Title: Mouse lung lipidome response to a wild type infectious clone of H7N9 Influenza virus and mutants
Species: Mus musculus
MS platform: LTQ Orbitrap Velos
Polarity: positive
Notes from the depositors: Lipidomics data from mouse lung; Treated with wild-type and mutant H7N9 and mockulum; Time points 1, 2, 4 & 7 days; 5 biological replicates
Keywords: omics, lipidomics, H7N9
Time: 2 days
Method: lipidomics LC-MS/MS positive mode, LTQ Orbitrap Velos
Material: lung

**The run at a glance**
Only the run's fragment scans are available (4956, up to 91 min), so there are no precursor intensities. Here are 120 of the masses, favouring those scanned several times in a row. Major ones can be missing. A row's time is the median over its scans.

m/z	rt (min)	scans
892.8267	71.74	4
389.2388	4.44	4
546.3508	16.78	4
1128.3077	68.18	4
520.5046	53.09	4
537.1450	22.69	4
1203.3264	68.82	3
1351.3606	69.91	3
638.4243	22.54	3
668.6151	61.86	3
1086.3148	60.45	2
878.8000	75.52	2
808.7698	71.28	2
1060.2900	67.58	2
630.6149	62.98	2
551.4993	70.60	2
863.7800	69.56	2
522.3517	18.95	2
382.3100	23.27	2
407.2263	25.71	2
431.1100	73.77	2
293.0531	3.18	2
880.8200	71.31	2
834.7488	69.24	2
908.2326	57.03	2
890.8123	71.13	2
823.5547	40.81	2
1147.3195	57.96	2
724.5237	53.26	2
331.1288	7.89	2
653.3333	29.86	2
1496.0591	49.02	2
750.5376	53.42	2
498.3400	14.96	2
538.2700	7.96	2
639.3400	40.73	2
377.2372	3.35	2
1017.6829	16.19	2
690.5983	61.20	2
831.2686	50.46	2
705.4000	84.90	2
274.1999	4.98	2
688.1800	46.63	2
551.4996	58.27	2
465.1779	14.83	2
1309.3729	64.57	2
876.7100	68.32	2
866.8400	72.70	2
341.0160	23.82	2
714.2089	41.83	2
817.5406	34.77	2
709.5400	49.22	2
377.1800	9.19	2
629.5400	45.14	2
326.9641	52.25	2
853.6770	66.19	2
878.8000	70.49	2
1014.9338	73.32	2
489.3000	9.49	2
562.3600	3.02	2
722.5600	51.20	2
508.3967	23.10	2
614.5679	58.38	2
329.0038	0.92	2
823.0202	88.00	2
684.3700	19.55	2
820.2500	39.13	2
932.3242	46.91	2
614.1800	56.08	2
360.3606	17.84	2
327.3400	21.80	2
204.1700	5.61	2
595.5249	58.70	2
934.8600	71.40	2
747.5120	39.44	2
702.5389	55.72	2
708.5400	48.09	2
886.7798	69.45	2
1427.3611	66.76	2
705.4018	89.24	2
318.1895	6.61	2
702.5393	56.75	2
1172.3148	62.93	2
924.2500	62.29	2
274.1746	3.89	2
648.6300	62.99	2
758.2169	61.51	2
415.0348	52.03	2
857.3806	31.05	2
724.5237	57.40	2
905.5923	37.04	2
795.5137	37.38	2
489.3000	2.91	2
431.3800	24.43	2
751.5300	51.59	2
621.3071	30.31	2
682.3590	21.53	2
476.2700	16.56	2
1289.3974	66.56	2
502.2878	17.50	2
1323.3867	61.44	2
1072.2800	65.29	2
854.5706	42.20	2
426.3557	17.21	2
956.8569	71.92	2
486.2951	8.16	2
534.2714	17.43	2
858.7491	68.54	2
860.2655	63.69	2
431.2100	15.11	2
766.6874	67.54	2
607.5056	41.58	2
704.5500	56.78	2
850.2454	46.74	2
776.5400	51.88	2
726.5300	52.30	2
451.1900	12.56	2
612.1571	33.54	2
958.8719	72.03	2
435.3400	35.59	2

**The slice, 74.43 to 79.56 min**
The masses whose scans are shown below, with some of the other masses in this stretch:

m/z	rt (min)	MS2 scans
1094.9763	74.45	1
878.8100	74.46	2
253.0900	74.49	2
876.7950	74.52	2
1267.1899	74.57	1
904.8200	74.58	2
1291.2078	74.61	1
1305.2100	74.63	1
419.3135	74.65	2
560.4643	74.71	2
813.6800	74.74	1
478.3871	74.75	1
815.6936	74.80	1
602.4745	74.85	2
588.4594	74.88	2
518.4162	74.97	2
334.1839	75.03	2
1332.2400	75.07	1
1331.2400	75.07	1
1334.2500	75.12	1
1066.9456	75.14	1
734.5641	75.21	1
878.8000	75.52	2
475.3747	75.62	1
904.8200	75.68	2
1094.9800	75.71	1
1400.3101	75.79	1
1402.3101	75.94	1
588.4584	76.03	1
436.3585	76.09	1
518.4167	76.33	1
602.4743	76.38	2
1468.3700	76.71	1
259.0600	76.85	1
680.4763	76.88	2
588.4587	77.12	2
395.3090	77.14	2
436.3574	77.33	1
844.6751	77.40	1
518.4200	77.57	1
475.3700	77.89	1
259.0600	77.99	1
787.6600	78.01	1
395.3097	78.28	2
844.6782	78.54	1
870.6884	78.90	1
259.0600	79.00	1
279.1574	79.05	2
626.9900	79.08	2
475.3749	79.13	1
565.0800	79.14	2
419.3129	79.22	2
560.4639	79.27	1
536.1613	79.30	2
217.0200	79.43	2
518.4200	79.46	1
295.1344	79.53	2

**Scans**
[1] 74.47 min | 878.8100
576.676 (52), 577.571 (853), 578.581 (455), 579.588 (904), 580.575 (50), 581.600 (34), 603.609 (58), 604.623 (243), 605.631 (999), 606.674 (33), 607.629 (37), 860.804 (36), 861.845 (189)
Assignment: Ion formula probably C55H108NO6+. This scan alone may not settle the call.

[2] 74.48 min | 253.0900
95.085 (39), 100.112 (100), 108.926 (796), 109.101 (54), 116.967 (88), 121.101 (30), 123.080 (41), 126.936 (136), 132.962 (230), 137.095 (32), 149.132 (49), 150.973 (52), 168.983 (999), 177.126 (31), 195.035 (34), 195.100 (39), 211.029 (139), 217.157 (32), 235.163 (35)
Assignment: Low-mass fragments fit 109.101 C8H13+. No formula scored well. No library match.

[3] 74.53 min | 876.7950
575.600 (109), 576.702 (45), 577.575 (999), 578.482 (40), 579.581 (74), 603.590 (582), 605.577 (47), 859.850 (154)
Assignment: The ion is C55H106NO6+. (p = 0.98) Likely class: Glycerolipids. This scan alone may not settle the call.

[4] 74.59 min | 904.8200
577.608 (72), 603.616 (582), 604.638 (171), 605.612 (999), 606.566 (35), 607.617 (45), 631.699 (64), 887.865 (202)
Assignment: The ion is C57H108NO6+. What was isolated is the M+2 isotope of that ion.

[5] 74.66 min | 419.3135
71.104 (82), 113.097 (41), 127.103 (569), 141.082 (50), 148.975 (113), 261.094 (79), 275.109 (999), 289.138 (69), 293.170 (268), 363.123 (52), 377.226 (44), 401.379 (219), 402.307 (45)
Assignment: The ion is C26H43O4+. This scan alone may not settle the call. Some main peaks are unassigned, so the spectrum may be mixed.

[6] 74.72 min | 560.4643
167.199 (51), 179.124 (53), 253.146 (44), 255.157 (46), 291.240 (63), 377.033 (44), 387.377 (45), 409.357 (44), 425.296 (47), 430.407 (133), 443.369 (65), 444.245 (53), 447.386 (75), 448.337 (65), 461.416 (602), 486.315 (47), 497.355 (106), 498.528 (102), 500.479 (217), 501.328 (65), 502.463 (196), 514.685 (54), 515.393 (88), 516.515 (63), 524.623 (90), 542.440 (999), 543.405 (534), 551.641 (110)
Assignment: The ion is C35H62NO4+. This scan alone may not settle the call.

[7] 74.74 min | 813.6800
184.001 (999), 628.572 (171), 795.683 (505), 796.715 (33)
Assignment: Ion formula probably C47H94N2O6P+. This scan alone may not settle the call.

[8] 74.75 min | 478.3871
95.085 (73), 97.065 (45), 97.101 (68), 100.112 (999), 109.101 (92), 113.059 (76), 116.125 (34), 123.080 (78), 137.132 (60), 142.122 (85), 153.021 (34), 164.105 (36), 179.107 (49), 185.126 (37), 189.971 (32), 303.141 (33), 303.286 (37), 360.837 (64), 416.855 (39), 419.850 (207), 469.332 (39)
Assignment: Tentative formulas, best first: C29H52NO4+, score 0.68. Top candidate: [M+H]+ of C29H51NO4. If C29H52NO4+: fragment formulas: 142.122 C8H16NO+, 137.132 C10H17+, 123.080 C8H11O+, 113.059 C6H9O2+, 109.101 C8H13+, 100.112 C6H14N+, 97.101 C7H13+, 97.065 C6H9O+, 95.085 C7H11+. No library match.

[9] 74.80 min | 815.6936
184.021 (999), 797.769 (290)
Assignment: Ion formula probably C47H96N2O6P+. Some main peaks are unassigned, so the spectrum may be mixed.

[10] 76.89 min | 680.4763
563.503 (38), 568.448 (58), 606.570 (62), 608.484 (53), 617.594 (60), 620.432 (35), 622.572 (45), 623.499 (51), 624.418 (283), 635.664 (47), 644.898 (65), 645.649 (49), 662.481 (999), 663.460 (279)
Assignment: Ion formula probably C42H67NO4P+. This ion alone may not settle the call.

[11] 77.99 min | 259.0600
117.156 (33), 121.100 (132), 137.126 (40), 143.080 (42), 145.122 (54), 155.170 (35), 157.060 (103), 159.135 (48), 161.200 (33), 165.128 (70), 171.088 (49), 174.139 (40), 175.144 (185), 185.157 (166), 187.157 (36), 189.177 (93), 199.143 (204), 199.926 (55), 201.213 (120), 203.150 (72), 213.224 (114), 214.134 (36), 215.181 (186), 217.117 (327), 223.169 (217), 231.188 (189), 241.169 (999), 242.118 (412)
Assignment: Low-mass fragments fit 157.060 C6H9N2O3+. No formula scored well. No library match.

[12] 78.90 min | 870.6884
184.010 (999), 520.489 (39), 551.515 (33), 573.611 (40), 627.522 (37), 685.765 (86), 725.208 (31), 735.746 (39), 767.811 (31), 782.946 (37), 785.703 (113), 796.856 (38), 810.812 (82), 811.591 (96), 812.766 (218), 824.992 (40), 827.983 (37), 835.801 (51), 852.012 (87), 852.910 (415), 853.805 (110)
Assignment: Ion formula probably C50H97NO8P+.

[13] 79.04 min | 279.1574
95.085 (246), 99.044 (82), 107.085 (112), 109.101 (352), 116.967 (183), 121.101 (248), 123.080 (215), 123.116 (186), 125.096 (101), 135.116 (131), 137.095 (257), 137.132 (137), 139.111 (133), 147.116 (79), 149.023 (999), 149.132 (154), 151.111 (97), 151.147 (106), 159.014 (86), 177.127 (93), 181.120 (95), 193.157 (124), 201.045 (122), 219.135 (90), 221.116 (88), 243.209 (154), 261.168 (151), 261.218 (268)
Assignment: Likely formula C16H22O4 ([M+H]+, ion C16H23O4+). (p = 0.99).
Peak formulas, by exact mass:
m/z 221.116 C13H17O3+ (C3H6O lost)
m/z 177.127 C12H17O+
m/z 151.147 C11H19+
m/z 151.111 C10H15O+
m/z 149.132 C11H17+
m/z 149.023 C8H5O3+
m/z 147.116 C11H15+
m/z 139.111 C9H15O+
m/z 137.132 C10H17+
m/z 137.095 C9H13O+
m/z 135.116 C10H15+
m/z 125.096 C8H13O+
m/z 123.116 C9H15+
m/z 123.080 C8H11O+
m/z 121.101 C9H13+
m/z 109.101 C8H13+
m/z 107.085 C8H11+
m/z 99.044 C5H7O2+
m/z 95.085 C7H11+
Structure candidates for C16H22O4 [M+H]+, most likely first:
Dibutyl phthalate, CCCCOC(=O)c1ccccc1C(=O)OCCCC (20%)
Diisobutyl phthalate, CC(C)COC(=O)c1ccccc1C(=O)OCC(C)C (3%)
something else (77%)

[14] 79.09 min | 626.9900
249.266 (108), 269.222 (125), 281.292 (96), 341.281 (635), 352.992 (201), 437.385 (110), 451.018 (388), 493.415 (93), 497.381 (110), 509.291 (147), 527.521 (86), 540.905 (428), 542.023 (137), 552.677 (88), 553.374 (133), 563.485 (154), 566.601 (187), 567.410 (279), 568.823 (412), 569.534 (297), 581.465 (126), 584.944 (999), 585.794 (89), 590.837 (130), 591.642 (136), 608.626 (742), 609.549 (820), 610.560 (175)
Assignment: Reads as inorganic or metal-containing ion. This scan alone may not settle the call. (p = 0.78)

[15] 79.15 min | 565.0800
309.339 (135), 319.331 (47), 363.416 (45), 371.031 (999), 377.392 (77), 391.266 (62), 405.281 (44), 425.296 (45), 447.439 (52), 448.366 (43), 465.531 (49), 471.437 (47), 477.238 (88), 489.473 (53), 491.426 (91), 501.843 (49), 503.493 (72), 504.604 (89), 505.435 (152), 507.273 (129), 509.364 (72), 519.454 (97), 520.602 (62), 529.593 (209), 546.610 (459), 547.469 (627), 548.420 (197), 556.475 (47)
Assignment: Ion formula probably C16H27N2O16P2+. This scan alone may not settle the call.

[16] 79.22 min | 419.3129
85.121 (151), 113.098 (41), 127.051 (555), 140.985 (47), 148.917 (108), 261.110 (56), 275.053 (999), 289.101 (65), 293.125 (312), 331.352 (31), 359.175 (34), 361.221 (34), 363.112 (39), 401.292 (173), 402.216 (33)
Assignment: Ion formula probably C26H43O4+. This scan alone may not settle the call. Some main peaks are unassigned, so the spectrum may be mixed.

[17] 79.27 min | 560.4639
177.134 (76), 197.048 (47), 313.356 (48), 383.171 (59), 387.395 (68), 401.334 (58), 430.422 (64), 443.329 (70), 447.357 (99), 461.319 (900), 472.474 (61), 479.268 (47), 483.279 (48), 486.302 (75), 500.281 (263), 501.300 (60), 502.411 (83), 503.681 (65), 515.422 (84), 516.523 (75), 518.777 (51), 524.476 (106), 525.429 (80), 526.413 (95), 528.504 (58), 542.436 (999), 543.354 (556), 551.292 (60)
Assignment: The ion is C35H62NO4+. This scan alone may not settle the call.

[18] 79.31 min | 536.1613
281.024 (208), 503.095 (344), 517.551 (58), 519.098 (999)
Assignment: Reads as siloxane background ion. This scan alone may not settle the call. (p = 0.93)

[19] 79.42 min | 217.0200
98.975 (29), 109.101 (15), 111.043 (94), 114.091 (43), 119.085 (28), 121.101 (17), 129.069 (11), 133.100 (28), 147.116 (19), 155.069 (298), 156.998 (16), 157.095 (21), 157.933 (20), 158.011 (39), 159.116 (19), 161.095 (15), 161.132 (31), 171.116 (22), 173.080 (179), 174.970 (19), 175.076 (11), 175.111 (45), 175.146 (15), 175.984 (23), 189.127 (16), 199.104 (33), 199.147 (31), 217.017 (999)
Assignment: No formula scored well. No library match.

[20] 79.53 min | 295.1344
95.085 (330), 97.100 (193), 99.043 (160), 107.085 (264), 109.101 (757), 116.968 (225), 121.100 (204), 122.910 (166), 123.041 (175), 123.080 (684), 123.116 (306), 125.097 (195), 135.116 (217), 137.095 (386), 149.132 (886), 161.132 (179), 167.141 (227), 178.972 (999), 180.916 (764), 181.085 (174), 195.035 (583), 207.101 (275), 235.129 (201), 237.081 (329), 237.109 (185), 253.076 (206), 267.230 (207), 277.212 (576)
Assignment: Low-mass fragments fit 161.132 C12H17+, 149.132 C11H17+, 137.095 C9H13O+, 135.116 C10H15+, 123.116 C9H15+, 123.080 C8H11O+, 121.100 C9H13+, 109.101 C8H13+, 107.085 C8H11+, 97.100 C7H13+, 95.085 C7H11+. No formula scored well. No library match.

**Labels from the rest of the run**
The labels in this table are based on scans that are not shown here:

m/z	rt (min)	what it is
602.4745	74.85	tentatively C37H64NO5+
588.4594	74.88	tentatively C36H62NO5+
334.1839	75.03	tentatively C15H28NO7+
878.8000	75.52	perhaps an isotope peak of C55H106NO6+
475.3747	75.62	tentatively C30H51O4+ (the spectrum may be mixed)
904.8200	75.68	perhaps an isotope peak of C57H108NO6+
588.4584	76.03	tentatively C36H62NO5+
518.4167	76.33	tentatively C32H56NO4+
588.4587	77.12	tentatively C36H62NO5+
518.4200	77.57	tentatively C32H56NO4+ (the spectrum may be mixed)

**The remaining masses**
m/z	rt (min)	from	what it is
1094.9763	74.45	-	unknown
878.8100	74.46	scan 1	tentatively C55H108NO6+
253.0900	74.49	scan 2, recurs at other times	unknown (perhaps background, or a peak's tail)
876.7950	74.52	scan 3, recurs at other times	probably C55H106NO6+ (perhaps background, or a peak's tail)
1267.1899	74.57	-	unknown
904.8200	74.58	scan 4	perhaps an isotope peak of C57H108NO6+
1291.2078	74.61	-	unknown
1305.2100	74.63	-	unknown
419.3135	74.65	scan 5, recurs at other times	probably C26H43O4+ (the spectrum may be mixed) (perhaps background, or a peak's tail)
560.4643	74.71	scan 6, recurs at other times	probably C35H62NO4+ (perhaps background, or a peak's tail)
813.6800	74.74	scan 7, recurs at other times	tentatively C47H94N2O6P+ (perhaps background, or a peak's tail)
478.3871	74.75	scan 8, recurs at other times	unknown (perhaps background, or a peak's tail)
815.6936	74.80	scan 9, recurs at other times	tentatively C47H96N2O6P+ (the spectrum may be mixed) (perhaps background, or a peak's tail)
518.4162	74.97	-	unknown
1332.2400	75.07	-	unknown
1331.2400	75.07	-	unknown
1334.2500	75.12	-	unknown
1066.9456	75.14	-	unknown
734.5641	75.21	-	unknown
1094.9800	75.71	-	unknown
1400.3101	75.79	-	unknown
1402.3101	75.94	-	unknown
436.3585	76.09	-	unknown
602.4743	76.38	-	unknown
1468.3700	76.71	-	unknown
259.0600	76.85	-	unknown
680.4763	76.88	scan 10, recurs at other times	tentatively C42H67NO4P+ (perhaps background, or a peak's tail)
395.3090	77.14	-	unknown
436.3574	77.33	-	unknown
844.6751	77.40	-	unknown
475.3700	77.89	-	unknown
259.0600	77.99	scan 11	unknown
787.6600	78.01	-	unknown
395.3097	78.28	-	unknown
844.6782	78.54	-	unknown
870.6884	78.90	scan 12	tentatively C50H97NO8P+
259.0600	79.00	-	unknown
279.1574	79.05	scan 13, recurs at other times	probably C16H22O4 [M+H]+ (perhaps background, or a peak's tail)
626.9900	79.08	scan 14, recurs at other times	probably an inorganic or metal-containing ion (perhaps background, or a peak's tail)
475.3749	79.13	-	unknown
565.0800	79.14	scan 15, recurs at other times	tentatively C16H27N2O16P2+ (perhaps background, or a peak's tail)
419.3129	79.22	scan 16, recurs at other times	tentatively C26H43O4+ (the spectrum may be mixed) (perhaps background, or a peak's tail)
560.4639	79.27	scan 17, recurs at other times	probably C35H62NO4+ (perhaps background, or a peak's tail)
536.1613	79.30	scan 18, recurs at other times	probably a siloxane background ion (perhaps background, or a peak's tail)
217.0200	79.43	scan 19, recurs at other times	unknown (perhaps background, or a peak's tail)
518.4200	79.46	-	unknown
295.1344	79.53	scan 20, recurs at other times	unknown (perhaps background, or a peak's tail)